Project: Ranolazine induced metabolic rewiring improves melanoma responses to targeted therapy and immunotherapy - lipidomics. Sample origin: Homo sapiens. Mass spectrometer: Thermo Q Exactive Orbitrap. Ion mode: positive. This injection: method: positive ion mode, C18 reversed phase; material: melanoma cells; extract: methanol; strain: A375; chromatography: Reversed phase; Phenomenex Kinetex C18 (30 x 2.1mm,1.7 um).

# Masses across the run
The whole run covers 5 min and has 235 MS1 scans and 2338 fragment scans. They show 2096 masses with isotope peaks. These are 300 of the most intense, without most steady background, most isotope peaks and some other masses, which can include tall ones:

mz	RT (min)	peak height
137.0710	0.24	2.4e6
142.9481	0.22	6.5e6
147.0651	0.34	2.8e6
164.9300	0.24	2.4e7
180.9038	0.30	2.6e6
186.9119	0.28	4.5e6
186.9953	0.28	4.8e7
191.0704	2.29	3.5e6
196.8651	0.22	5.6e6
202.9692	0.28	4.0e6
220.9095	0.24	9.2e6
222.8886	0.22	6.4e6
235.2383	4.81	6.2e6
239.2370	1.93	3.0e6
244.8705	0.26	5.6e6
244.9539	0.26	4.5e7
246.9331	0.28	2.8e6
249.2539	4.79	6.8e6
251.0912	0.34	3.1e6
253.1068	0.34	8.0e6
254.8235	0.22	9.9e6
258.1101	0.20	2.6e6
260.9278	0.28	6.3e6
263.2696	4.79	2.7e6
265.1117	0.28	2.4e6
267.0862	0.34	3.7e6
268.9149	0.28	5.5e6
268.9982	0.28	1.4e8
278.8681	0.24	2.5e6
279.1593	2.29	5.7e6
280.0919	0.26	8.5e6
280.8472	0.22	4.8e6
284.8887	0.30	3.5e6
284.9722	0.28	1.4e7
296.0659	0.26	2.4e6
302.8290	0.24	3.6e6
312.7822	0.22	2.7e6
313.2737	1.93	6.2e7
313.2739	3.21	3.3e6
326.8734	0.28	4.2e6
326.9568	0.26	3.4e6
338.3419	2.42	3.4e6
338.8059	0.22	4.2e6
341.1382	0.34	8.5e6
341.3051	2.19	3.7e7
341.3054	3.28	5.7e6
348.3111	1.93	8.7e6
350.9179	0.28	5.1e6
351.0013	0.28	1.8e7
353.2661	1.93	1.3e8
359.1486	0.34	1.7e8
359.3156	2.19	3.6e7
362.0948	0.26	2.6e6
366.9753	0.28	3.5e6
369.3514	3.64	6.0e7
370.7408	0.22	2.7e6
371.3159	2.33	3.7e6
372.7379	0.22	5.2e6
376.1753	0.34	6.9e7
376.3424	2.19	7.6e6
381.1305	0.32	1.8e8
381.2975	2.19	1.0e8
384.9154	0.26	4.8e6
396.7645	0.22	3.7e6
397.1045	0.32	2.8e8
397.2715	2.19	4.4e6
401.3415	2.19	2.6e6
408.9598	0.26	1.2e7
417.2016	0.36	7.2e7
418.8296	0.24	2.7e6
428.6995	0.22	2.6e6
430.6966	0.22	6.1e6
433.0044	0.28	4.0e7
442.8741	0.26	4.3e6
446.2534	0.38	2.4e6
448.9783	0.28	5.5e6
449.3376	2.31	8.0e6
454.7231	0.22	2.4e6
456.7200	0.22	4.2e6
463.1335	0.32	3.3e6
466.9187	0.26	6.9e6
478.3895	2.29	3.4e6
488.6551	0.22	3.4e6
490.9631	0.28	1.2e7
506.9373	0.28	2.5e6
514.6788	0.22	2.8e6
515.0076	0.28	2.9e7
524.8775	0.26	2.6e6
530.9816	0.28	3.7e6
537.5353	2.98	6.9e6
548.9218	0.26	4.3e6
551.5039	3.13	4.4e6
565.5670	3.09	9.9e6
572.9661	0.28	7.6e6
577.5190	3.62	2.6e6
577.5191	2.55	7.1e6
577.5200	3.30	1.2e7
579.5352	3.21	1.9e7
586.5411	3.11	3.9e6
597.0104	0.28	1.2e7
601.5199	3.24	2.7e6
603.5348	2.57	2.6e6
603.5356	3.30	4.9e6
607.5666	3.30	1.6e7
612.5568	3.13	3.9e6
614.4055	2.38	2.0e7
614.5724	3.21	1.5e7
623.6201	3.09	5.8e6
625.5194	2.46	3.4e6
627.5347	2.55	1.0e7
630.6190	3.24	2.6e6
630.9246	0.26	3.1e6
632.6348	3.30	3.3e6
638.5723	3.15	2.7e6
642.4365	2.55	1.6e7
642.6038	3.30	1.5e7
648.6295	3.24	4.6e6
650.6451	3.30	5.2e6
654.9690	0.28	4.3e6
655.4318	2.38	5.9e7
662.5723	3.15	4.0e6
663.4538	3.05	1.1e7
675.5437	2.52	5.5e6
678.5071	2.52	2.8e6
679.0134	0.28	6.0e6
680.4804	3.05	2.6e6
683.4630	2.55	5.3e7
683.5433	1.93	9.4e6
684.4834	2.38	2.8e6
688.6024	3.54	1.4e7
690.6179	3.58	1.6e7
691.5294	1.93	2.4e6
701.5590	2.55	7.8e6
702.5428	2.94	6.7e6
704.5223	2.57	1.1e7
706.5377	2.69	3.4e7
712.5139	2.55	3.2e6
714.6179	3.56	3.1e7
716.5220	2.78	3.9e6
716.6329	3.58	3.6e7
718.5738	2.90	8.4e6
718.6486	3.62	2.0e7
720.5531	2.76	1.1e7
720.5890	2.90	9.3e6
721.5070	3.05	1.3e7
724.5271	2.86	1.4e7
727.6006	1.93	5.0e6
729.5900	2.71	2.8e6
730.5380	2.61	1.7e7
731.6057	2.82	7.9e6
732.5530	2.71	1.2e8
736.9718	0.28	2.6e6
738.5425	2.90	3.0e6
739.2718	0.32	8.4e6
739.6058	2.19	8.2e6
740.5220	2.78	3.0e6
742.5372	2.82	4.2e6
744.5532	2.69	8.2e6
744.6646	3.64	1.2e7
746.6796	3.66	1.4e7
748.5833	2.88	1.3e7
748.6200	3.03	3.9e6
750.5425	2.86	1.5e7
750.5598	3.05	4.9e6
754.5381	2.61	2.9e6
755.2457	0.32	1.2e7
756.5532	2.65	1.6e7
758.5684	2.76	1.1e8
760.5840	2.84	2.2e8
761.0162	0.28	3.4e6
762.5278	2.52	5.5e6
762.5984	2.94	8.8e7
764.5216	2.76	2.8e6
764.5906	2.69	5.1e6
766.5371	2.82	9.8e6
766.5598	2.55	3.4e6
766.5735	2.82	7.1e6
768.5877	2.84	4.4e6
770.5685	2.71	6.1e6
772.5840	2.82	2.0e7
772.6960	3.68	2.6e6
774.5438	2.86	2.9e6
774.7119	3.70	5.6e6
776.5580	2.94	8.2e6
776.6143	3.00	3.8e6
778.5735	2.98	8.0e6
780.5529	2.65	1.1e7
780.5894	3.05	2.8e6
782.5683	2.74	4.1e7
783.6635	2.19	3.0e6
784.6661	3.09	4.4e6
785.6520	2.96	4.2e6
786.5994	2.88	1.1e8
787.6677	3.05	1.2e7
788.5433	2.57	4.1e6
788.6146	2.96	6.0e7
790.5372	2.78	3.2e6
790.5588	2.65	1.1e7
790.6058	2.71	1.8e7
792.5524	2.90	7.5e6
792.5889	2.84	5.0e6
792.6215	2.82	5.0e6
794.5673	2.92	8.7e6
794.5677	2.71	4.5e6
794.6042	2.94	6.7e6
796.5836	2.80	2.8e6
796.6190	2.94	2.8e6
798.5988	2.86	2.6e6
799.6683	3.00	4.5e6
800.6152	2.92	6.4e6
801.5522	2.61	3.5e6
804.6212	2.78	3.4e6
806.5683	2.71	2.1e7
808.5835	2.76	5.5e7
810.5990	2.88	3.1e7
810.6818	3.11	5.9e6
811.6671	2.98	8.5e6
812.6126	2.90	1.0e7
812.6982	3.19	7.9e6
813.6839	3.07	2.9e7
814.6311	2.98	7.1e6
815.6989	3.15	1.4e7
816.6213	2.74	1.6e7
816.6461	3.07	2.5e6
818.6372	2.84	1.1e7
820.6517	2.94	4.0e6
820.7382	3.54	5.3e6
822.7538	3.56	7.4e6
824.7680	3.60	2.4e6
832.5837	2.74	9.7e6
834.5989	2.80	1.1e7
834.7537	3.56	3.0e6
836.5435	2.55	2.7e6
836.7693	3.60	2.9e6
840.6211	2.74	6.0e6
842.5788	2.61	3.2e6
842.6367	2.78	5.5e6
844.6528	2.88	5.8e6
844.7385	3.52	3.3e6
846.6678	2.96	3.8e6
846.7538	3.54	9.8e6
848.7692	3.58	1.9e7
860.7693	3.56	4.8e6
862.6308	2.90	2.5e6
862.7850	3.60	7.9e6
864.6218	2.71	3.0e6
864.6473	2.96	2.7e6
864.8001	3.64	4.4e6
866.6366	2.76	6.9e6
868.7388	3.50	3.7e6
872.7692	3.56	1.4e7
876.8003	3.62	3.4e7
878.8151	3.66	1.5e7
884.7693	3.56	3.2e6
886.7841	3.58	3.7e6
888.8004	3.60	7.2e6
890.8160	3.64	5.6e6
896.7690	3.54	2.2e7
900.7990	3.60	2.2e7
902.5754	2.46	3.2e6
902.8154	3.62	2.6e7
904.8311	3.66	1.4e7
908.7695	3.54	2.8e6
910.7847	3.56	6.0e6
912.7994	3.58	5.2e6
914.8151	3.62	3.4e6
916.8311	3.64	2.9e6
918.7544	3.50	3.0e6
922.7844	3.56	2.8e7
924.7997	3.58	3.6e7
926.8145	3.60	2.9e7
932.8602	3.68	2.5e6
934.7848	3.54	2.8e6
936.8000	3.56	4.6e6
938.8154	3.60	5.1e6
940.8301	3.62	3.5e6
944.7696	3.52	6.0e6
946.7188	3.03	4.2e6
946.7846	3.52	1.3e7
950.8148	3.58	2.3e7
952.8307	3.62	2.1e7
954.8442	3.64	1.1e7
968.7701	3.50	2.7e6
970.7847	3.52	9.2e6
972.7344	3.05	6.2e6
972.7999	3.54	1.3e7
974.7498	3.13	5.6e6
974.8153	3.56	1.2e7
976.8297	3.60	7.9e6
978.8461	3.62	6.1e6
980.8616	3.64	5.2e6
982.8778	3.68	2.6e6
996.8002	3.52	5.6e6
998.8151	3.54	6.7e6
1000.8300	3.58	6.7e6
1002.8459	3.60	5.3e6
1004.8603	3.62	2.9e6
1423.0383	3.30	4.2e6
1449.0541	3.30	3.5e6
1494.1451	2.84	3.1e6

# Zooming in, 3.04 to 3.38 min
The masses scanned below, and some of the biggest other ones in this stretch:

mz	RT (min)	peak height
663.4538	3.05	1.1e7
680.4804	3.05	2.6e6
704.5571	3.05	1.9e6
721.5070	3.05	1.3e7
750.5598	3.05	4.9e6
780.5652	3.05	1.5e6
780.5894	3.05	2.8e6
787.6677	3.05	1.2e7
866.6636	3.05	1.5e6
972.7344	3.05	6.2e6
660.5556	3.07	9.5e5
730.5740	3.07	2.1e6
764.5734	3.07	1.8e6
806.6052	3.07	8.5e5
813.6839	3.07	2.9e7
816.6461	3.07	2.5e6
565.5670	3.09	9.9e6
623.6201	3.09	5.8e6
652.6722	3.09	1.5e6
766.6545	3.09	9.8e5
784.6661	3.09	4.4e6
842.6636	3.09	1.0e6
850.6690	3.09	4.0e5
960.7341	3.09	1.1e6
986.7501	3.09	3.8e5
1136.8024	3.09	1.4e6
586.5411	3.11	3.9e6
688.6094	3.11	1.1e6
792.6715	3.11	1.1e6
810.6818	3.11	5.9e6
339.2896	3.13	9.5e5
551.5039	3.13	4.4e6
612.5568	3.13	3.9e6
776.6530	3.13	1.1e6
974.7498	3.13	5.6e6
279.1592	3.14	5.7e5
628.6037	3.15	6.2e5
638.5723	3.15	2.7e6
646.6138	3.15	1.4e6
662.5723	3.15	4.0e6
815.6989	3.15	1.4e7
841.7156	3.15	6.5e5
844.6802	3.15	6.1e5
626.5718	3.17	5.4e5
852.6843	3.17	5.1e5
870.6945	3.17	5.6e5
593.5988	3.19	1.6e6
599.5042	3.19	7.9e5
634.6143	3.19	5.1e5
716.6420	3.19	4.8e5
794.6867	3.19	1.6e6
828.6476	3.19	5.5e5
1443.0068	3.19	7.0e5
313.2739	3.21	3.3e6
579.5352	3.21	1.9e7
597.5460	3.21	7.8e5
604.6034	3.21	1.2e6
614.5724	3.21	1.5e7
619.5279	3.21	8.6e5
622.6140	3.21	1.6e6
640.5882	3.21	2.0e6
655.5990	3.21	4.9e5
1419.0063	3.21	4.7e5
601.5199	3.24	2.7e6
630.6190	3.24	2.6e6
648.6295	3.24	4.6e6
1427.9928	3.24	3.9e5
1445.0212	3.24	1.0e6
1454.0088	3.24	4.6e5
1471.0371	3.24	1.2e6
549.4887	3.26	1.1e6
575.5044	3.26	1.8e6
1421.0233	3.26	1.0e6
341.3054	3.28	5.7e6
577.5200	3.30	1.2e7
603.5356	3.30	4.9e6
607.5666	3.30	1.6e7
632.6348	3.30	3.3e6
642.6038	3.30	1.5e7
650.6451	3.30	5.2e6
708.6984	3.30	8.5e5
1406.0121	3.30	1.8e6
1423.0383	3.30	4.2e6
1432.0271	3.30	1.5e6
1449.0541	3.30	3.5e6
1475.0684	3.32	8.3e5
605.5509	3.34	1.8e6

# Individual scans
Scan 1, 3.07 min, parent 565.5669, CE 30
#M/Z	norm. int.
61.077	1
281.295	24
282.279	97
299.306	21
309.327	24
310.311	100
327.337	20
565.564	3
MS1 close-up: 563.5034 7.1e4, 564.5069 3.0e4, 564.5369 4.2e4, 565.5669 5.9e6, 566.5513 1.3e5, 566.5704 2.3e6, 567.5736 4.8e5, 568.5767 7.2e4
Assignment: Tentative composition C36H73N2O2+. This spectrum alone may not be enough to confirm it.

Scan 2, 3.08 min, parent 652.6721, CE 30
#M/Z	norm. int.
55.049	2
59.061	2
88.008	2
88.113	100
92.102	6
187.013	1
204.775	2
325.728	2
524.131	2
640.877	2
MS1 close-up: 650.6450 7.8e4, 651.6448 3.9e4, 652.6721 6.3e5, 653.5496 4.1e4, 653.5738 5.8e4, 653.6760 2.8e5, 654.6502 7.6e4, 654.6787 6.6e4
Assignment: By mass alone: 88.113 C5H14N+. Formula candidates: C41H86N3O2+ 0.40.

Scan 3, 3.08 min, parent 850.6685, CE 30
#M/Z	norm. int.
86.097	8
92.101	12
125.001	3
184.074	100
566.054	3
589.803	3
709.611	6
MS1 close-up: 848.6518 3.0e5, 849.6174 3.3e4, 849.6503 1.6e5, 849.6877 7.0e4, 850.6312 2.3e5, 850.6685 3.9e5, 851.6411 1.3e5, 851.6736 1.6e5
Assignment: Level 3: PC O-42:5 | C50H92NO7P | [M+H]+. Sum composition; the individual chains are not resolved.
Assigned peaks: m/z 184.074 C5H15NO4P+; m/z 86.097 C5H12N+

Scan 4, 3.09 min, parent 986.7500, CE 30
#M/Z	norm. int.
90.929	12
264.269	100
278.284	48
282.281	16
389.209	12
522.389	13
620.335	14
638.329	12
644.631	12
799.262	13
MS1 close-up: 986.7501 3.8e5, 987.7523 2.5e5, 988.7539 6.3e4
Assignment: Tentative composition C55H104NO13+.

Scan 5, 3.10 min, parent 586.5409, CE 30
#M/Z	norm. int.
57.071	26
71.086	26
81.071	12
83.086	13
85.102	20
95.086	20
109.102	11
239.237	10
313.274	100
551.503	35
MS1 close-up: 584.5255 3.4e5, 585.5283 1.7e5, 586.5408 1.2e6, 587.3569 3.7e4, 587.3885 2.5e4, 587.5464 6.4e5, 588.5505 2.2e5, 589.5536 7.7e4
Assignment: [M+NH4]+ of DG 16:0_16:0, C35H68O5 (rule-based lipid annotation). The spectrum gives chain length, not branching or attachment site.
Assigned peaks: m/z 109.102 C8H13+; m/z 95.086 C7H11+; m/z 85.102 C6H13+; m/z 83.086 C6H11+; m/z 81.071 C6H9+; m/z 71.086 C5H11+; m/z 57.071 C4H9+

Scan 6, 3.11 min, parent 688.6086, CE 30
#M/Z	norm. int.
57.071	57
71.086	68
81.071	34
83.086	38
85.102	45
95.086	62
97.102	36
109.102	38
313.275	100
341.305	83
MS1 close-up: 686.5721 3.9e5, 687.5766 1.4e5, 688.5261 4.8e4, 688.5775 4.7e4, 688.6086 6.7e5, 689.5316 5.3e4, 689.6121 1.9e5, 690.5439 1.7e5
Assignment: C40H82NO7+; most likely C40H78O7 as [M+NH4]+. No structure assigned. Estimated probability 0.98. Likely class: Glycerolipids.
Assigned peaks: m/z 313.275 C19H37O3+; m/z 109.102 C8H13+; m/z 97.102 C7H13+; m/z 95.086 C7H11+; m/z 85.102 C6H13+; m/z 83.086 C6H11+; m/z 81.071 C6H9+; m/z 71.086 C5H11+; m/z 57.071 C4H9+
Structure candidates for C40H78O7 [M+NH4]+, most likely first: CCCCCCCCCCCCCCCCCC(=O)OCC(O)COCC(O)COC(=O)CCCCCCCCCCCCCCC (in silico), p=8%; CCCCCCCCCCCCCCCCCC(=O)OCC(CO)OC(CO)COC(=O)CCCCCCCCCCCCCCC, p=6%; CC(C)CCCCCCCCCCCCCCC(=O)OCC(O)COCC(O)COC(=O)CCCCCCCCCCCCC(C)C (in silico), p=5%; other, p=81%

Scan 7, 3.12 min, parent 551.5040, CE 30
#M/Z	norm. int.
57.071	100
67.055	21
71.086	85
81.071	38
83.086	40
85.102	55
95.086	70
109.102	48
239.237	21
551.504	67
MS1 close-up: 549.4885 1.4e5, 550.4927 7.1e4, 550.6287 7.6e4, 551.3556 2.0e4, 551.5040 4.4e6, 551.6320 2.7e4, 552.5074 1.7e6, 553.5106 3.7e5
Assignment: Appears at about the same time as scan 5, and the two masses fit one molecule, C35H68O5, as [M+NH4]+ there and [M+H-H2O]+ here. The ion is then C35H67O4+.
Assigned peaks: m/z 551.504 C35H67O4+ precursor; m/z 109.102 C8H13+; m/z 95.086 C7H11+; m/z 85.102 C6H13+; m/z 83.086 C6H11+; m/z 81.071 C6H9+; m/z 71.086 C5H11+; m/z 67.055 C5H7+; m/z 57.071 C4H9+

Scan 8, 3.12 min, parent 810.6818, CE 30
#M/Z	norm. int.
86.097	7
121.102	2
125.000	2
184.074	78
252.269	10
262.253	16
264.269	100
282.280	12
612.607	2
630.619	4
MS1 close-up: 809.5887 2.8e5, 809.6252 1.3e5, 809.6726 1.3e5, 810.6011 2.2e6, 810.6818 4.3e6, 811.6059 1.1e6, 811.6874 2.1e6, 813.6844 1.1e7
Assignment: Lipid: HexCer 18:1;O2/24:1 (C48H91NO8, [M+H]+). Double-bond positions are not determined.
Assigned peaks: m/z 282.280 C18H36NO+; m/z 262.253 C18H32N+

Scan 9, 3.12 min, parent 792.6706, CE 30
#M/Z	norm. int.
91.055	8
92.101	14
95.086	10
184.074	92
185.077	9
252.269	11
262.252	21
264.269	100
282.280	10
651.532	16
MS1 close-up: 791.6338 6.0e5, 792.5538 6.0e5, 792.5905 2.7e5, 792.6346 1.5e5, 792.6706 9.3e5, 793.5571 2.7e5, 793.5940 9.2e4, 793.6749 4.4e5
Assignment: By mass alone: 95.086 C7H11+, 91.055 C7H7+. The spectrum may be mixed.

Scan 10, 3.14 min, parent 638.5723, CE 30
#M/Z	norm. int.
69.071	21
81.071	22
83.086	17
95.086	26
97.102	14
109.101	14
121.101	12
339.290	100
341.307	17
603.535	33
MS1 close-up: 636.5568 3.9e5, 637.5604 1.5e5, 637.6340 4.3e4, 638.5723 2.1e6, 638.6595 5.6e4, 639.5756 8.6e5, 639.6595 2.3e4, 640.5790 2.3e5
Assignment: diacylglycerol; DG 18:1_18:1; C39H72O5; [M+NH4]+.
Assigned peaks: m/z 341.307 C21H41O3+; m/z 339.290 C21H39O3+; m/z 121.101 C9H13+; m/z 109.101 C8H13+; m/z 97.102 C7H13+; m/z 95.086 C7H11+; m/z 83.086 C6H11+; m/z 81.071 C6H9+; m/z 69.071 C5H9+

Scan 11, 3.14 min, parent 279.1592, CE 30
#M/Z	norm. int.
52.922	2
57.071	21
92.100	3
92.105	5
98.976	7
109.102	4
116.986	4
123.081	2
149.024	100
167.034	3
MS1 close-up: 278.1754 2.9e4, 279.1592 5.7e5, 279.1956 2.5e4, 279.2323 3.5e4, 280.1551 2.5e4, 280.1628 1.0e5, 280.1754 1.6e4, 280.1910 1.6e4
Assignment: Tentatively MEHP, CCCCC(CC)COC(=O)c1ccccc1C(=O)O (C16H22O4, [M+H]+). Estimated probability 0.54. Likely class: Benzene and substituted derivatives.
Assigned peaks: m/z 149.024 C8H5O3+; m/z 57.071 C4H9+
Structure candidates for C16H22O4 [M+H]+, most likely first: MEHP, CCCCC(CC)COC(=O)c1ccccc1C(=O)O, p=54%; Dibutyl phthalate, CCCCOC(=O)c1ccccc1C(=O)OCCCC, p=8%; Octyl hydrogen phthalate, CCCCCCCCOC(=O)c1ccccc1C(=O)O, p=6%; Diisobutyl phthalate, CC(C)COC(=O)c1ccccc1C(=O)OCC(C)C, p=4%; other, p=28%

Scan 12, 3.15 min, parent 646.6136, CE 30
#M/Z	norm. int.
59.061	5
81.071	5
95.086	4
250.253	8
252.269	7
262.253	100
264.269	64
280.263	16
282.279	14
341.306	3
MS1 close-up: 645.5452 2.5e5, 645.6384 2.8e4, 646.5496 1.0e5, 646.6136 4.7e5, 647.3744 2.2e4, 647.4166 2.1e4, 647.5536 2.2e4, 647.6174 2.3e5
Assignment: Fragments are those of a ceramide. Mass fits Cer 42:3;O2, C42H79NO3, as [M+H]+. Sum composition; the individual chains are not resolved.
Assigned peaks: m/z 252.269 C17H34N+; m/z 250.253 C17H32N+; m/z 81.071 C6H9+

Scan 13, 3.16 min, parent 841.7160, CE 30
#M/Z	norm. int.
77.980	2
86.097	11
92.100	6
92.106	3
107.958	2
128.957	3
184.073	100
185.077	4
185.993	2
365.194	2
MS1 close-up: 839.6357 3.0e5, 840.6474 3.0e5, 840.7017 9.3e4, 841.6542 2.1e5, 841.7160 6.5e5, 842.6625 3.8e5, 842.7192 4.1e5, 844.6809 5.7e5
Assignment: Fragments are those of a sphingomyelin. Mass fits SM 44:2;O2, C49H97N2O6P, as [M+H]+.
Assigned peaks: m/z 184.073 C5H15NO4P+; m/z 86.097 C5H12N+

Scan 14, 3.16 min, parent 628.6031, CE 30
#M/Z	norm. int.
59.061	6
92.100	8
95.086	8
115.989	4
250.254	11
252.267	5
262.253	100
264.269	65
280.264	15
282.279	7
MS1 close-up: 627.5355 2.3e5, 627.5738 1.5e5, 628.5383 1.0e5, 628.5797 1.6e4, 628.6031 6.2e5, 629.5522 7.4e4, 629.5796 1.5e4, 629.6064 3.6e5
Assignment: Elutes with scan 12, and together they fit one molecule, C42H79NO3, as [M+H]+ there and [M+H-H2O]+ here. Level 3: Cer 42:3;O2 | C42H79NO3 | [M+H-H2O]+. Sum composition; the individual chains are not resolved.
Assigned peaks: m/z 262.253 C18H32N+; m/z 250.254 C17H32N+; m/z 95.086 C7H11+

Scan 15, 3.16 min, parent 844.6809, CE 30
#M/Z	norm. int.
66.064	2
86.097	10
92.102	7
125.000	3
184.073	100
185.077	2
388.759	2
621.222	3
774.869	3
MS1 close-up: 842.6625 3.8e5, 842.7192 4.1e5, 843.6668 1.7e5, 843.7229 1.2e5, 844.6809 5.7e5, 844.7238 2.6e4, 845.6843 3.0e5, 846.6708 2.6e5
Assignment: Level 3: PC 40:1 | C48H94NO8P | [M+H]+.
Assigned peaks: m/z 184.073 C5H15NO4P+; m/z 86.097 C5H12N+

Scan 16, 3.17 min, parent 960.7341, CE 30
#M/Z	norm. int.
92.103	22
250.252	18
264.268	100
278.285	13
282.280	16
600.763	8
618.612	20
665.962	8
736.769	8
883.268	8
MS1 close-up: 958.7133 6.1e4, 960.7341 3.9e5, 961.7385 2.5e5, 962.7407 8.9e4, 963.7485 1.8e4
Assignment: Tentative composition C53H102NO13+. This scan alone may not settle the call.

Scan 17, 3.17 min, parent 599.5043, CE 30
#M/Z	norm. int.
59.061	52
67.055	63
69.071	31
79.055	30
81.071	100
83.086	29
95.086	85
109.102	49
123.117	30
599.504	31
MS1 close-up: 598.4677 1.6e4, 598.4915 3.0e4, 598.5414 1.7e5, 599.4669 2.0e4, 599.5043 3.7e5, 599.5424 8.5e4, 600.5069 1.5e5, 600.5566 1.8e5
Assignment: The ion is C37H68NaO4+. This ion alone may not settle the call. Estimated probability 0.93.
Assigned peaks: m/z 599.504 C37H68NaO4+ precursor; m/z 123.117 C9H15+; m/z 109.102 C8H13+; m/z 95.086 C7H11+; m/z 83.086 C6H11+; m/z 81.071 C6H9+; m/z 79.055 C6H7+; m/z 69.071 C5H9+; m/z 67.055 C5H7+

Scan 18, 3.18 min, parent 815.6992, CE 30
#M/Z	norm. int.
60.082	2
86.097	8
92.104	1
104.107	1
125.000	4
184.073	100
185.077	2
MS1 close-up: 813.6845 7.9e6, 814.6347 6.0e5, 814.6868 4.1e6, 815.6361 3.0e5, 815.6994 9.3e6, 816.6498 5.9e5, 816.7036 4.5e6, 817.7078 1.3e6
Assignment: SM 42:1;O2, C47H95N2O6P, [M+H]+; sphingomyelin by its class-specific fragments.
Assigned peaks: m/z 184.073 C5H15NO4P+; m/z 86.097 C5H12N+

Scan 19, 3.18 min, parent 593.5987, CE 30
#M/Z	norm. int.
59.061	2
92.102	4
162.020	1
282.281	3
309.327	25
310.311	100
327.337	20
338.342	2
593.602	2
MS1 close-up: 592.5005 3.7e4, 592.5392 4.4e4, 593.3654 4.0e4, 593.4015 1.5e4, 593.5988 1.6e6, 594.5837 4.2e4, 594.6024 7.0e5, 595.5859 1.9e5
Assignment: Tentative composition C38H77N2O2+. This spectrum alone may not be enough to confirm it.

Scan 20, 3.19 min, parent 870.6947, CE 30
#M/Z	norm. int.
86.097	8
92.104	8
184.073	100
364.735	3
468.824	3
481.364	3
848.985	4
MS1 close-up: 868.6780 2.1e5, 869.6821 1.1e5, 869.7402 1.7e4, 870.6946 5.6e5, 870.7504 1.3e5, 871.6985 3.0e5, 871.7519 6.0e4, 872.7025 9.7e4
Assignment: [M+H]+ of PC 42:2, C50H96NO8P (rule-based lipid annotation).
Assigned peaks: m/z 184.073 C5H15NO4P+; m/z 86.097 C5H12N+

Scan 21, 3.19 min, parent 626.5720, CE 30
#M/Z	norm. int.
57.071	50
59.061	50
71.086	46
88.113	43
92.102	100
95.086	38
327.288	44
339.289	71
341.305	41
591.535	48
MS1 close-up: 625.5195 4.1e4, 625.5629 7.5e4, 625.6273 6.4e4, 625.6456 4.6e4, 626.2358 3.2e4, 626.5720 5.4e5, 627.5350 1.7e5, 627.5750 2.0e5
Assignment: The ion is C38H76NO5+. This scan alone may not settle the call.

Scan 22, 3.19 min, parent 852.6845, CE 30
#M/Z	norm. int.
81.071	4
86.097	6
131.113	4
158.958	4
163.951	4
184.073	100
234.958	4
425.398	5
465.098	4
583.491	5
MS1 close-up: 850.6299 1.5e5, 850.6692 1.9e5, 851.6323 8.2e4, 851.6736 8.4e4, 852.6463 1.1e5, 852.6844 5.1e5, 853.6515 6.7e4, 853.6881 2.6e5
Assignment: ether phosphatidylcholine; PC O-42:4; C50H94NO7P; [M+H]+. Sum composition; the individual chains are not resolved.
Assigned peaks: m/z 583.491 C35H68O4P+; m/z 184.073 C5H15NO4P+; m/z 86.097 C5H12N+; m/z 81.071 C6H9+

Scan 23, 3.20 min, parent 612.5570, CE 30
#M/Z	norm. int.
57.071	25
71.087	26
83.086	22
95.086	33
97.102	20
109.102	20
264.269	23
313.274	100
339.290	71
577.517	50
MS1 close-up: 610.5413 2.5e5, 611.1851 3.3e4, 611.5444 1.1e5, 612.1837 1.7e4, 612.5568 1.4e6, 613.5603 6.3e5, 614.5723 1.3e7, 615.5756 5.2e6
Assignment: The ion is C37H74NO5+. Estimated probability 1.00. Likely class: Glycerolipids.
Assigned peaks: m/z 339.290 C21H39O3+; m/z 313.274 C19H37O3+; m/z 264.269 C18H34N+; m/z 109.102 C8H13+; m/z 97.102 C7H13+; m/z 95.086 C7H11+; m/z 83.086 C6H11+; m/z 71.087 C5H11+; m/z 57.071 C4H9+

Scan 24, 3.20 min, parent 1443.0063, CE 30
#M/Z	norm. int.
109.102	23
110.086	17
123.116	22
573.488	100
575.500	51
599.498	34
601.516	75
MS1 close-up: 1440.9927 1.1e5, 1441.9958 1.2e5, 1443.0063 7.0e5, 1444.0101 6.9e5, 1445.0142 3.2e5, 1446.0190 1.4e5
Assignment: Tentative composition C79H146NO17P2+. This scan alone may not settle the call. Some main peaks are unassigned, so the spectrum may be mixed.

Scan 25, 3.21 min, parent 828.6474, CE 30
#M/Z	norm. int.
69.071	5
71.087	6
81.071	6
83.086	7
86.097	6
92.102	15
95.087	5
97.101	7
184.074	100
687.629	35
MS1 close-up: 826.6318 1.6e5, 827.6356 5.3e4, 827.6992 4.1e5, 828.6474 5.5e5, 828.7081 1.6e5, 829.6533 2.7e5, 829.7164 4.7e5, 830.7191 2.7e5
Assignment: The ion is C47H91NO8P+. Estimated probability 0.99. Likely class: Glycerophospholipids.
Assigned peaks: m/z 184.074 C5H15NO4P+; m/z 97.101 C7H13+; m/z 95.087 C7H11+; m/z 86.097 C5H12N+; m/z 83.086 C6H11+; m/z 81.071 C6H9+; m/z 71.087 C5H11+; m/z 69.071 C5H9+

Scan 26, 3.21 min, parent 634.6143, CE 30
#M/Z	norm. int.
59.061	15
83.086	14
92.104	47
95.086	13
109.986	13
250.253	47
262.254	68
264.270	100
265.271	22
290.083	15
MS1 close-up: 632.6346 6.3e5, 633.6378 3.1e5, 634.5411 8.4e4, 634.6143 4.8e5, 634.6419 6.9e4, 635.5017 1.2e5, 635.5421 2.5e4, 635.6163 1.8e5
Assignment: Tentative composition C41H80NO3+. This spectrum alone may not be enough to confirm it. Estimated probability 0.69.
Assigned peaks: m/z 264.270 C18H34N+; m/z 262.254 C18H32N+; m/z 95.086 C7H11+; m/z 83.086 C6H11+

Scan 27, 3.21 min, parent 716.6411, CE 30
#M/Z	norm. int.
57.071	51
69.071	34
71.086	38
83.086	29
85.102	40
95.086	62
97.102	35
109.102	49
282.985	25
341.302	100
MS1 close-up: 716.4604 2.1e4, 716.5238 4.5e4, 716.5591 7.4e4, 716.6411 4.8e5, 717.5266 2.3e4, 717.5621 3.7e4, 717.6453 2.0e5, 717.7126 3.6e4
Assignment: C42H86NO7+; most likely C42H82O7 as [M+NH4]+. No structure assigned. Estimated probability 0.96. Likely class: Glycerolipids.
Assigned peaks: m/z 109.102 C8H13+; m/z 97.102 C7H13+; m/z 95.086 C7H11+; m/z 85.102 C6H13+; m/z 83.086 C6H11+; m/z 71.086 C5H11+; m/z 69.071 C5H9+; m/z 57.071 C4H9+
Structure candidates for C42H82O7 [M+NH4]+, most likely first: CCCCCCCCCCCCCCCCCC(=O)OCC(COCC(O)CO)OC(=O)CCCCCCCCCCCCCCCCC, p=16%; CCCCCCCCCCCCCCCCCC(=O)OCC(COC(=O)CCCCCCCCCCCCCCCCC)OCC(O)CO (in silico), p=6%; CCCCCCCCCCCCCCCCCC(=O)OCC(O)COCC(CO)OC(=O)CCCCCCCCCCCCCCCCC, p=5%; CC(C)CCCCCCCCCCCCCCC(=O)OCC(O)COCC(O)COC(=O)CCCCCCCCCCCCCCC(C)C, p=5%; CCCCCCCCCCCCCCCCCC(=O)OCC(O)COCC(O)COC(=O)CCCCCCCCCCCCCCCCC, p=4%; other, p=64%

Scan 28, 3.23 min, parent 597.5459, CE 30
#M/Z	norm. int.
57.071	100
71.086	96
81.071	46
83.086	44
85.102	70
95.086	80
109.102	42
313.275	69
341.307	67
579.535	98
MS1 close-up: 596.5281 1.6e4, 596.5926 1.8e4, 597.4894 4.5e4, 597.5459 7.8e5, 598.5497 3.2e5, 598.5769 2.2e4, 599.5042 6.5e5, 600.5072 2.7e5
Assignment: C37H73O5+; most likely C37H72O5 as [M+H]+. No structure assigned. Estimated probability 0.97. Likely class: Glycerolipids.
Assigned peaks: m/z 341.307 C21H41O3+; m/z 313.275 C19H37O3+; m/z 109.102 C8H13+; m/z 95.086 C7H11+; m/z 85.102 C6H13+; m/z 83.086 C6H11+; m/z 81.071 C6H9+; m/z 71.086 C5H11+; m/z 57.071 C4H9+

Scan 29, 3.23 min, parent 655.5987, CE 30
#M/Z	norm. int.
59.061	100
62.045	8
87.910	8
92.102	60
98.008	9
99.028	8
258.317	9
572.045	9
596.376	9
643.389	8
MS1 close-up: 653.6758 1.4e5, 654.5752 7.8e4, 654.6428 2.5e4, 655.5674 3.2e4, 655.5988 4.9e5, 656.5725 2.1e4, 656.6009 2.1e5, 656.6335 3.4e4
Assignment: Tentative composition C39H79N2O5+. This ion alone may not settle the call. Estimated probability 0.90.
Assigned peaks: m/z 59.061 C2H7N2+

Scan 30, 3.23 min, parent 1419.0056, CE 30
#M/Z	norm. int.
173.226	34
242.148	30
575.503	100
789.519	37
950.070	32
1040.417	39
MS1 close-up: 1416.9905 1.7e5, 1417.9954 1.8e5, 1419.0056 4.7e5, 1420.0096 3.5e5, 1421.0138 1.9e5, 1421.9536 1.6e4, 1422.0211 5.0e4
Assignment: Tentative composition C77H146NO17P2+. Some main peaks are unassigned, so the spectrum may be mixed.

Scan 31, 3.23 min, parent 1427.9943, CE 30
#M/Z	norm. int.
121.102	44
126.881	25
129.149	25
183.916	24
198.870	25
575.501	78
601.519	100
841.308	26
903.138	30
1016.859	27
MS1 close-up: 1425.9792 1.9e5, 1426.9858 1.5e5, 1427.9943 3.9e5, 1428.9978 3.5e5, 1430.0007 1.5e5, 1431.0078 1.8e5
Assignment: Tentative composition C77H146NaO17P2+. This ion alone may not settle the call. Some main peaks are unassigned, so the spectrum may be mixed.

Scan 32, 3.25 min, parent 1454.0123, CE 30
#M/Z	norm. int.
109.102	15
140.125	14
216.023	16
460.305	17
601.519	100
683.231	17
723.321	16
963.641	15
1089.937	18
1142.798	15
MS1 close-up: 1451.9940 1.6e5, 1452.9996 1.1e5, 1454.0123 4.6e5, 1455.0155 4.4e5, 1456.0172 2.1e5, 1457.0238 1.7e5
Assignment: Tentative composition C81H147O17P2+. Some main peaks are unassigned, so the spectrum may be mixed.

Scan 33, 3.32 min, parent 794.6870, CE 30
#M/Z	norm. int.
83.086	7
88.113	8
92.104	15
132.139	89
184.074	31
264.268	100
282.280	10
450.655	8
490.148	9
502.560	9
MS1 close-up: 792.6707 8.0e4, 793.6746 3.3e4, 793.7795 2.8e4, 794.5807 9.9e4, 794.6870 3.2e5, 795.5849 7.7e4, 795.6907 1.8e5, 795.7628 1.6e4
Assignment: By mass alone: 132.139 C7H18NO+, 88.113 C5H14N+, 83.086 C6H11+.

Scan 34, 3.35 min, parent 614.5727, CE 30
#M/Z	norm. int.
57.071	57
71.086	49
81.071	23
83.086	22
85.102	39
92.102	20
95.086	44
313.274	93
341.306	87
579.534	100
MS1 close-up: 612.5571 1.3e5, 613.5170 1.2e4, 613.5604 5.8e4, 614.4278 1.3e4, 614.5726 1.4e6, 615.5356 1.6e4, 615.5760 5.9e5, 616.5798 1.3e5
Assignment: Comes out with scan 28, and together they fit one molecule, C37H72O5, as [M+H]+ there and [M+NH4]+ here. [M+NH4]+ of DG 16:0_18:0, C37H72O5 (rule-based lipid annotation). The spectrum gives chain length, not branching or attachment site.
Assigned peaks: m/z 341.306 C21H41O3+; m/z 313.274 C19H37O3+; m/z 95.086 C7H11+; m/z 85.102 C6H13+; m/z 83.086 C6H11+; m/z 81.071 C6H9+; m/z 71.086 C5H11+; m/z 57.071 C4H9+

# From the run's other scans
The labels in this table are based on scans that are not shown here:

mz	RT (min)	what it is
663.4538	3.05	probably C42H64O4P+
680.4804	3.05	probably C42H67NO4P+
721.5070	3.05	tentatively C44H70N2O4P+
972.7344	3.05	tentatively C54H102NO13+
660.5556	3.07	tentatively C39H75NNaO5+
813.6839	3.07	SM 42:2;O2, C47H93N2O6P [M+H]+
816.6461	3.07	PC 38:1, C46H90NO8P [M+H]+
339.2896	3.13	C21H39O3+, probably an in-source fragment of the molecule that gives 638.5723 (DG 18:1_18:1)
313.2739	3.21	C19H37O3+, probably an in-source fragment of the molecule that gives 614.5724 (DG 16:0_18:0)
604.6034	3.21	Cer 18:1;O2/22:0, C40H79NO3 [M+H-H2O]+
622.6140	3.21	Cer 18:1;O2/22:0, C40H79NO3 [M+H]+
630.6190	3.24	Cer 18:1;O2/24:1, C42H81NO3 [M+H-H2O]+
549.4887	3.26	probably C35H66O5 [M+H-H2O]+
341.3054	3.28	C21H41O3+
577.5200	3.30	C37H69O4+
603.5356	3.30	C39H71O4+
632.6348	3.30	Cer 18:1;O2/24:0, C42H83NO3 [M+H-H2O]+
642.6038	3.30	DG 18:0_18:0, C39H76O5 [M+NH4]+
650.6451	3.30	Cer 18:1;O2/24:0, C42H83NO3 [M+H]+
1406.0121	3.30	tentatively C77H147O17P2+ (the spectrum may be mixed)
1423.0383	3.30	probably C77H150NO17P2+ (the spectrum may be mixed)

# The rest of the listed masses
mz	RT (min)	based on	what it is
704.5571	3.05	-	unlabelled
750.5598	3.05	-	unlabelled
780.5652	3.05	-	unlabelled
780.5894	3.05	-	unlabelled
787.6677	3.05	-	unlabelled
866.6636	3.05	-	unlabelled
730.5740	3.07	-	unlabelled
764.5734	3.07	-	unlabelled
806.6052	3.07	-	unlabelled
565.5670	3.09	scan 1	tentatively C36H73N2O2+
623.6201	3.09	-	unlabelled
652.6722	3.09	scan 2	unlabelled
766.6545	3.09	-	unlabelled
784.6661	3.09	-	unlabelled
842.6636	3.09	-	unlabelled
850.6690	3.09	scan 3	PC O-42:5, C50H92NO7P [M+H]+
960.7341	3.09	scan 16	tentatively C53H102NO13+
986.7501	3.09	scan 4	tentatively C55H104NO13+
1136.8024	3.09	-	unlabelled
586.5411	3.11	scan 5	DG 16:0_16:0, C35H68O5 [M+NH4]+
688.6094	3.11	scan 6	probably C40H78O7 [M+NH4]+
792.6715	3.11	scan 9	unlabelled
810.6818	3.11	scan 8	HexCer 18:1;O2/24:1, C48H91NO8 [M+H]+
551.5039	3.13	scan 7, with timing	probably [M+H-H2O]+ of the molecule that gives 586.5411 (DG 16:0_16:0)
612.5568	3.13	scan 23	C37H74NO5+
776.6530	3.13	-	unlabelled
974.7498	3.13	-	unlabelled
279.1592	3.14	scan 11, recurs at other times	tentatively MEHP, C16H22O4 [M+H]+, usually a lab contaminant (perhaps background, or a peak's tail)
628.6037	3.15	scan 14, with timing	probably [M+H-H2O]+ of the molecule that gives 646.6138 (Cer 42:3;O2)
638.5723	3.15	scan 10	DG 18:1_18:1, C39H72O5 [M+NH4]+
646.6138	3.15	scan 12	Cer 42:3;O2, C42H79NO3 [M+H]+
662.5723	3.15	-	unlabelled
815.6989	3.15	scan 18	SM 42:1;O2, C47H95N2O6P [M+H]+
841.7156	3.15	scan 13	SM 44:2;O2, C49H97N2O6P [M+H]+
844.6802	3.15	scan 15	PC 40:1, C48H94NO8P [M+H]+
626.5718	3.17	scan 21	probably C38H76NO5+
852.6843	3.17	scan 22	PC O-42:4, C50H94NO7P [M+H]+
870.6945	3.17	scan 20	PC 42:2, C50H96NO8P [M+H]+
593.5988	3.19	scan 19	tentatively C38H77N2O2+
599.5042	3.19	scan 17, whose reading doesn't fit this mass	unlabelled
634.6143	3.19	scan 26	tentatively C41H80NO3+
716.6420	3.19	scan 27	probably C42H82O7 [M+NH4]+
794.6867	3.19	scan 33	unlabelled
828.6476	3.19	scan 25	C47H91NO8P+
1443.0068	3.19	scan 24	tentatively C79H146NO17P2+ (the spectrum may be mixed)
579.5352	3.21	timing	probably [M+H-H2O]+ of the molecule that gives 614.5724 (DG 16:0_18:0)
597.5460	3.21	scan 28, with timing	probably [M+H]+ of the molecule that gives 614.5724 (DG 16:0_18:0)
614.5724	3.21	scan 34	DG 16:0_18:0, C37H72O5 [M+NH4]+
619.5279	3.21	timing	probably [M+Na]+ of the molecule that gives 614.5724 (DG 16:0_18:0)
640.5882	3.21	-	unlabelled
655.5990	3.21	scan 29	tentatively C39H79N2O5+
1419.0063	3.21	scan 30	tentatively C77H146NO17P2+ (the spectrum may be mixed)
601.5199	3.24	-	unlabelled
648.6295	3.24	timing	probably [M+H]+ of the molecule that gives 630.6190 (Cer 18:1;O2/24:1)
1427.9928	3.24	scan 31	tentatively C77H146NaO17P2+ (the spectrum may be mixed)
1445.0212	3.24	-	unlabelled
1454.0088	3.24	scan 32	tentatively C81H147O17P2+ (the spectrum may be mixed)
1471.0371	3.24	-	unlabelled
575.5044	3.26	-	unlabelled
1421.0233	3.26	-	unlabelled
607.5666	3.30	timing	probably [M+H-H2O]+ of the molecule that gives 642.6038 (DG 18:0_18:0)
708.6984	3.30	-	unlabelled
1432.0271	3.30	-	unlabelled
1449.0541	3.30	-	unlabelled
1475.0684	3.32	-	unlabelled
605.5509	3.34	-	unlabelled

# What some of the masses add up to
- At 3.11 min, 2 masses probably come from one molecule, DG 16:0_16:0 (C35H68O5): 586.5411 [M+NH4]+ and 551.5039 [M+H-H2O]+.
- At 3.15 min, 2 masses probably come from one molecule, DG 18:1_18:1 (C39H72O5): 638.5723 [M+NH4]+ and 339.2896 fragment.
- At 3.15 min, 2 masses probably come from one molecule, Cer 42:3;O2 (C42H79NO3): 646.6138 [M+H]+ and 628.6037 [M+H-H2O]+.
- At 3.21 min, 5 masses probably come from one molecule, DG 16:0_18:0 (C37H72O5): 614.5724 [M+NH4]+, 597.5460 [M+H]+, 619.5279 [M+Na]+, 579.5352 [M+H-H2O]+ and 313.2739 fragment.
- At 3.24 min, 2 masses probably come from one molecule, Cer 18:1;O2/24:1 (C42H81NO3): 630.6190 [M+H-H2O]+ and 648.6295 [M+H]+.
- At 3.30 min, 2 masses probably come from one molecule, DG 18:0_18:0 (C39H76O5): 642.6038 [M+NH4]+ and 607.5666 [M+H-H2O]+.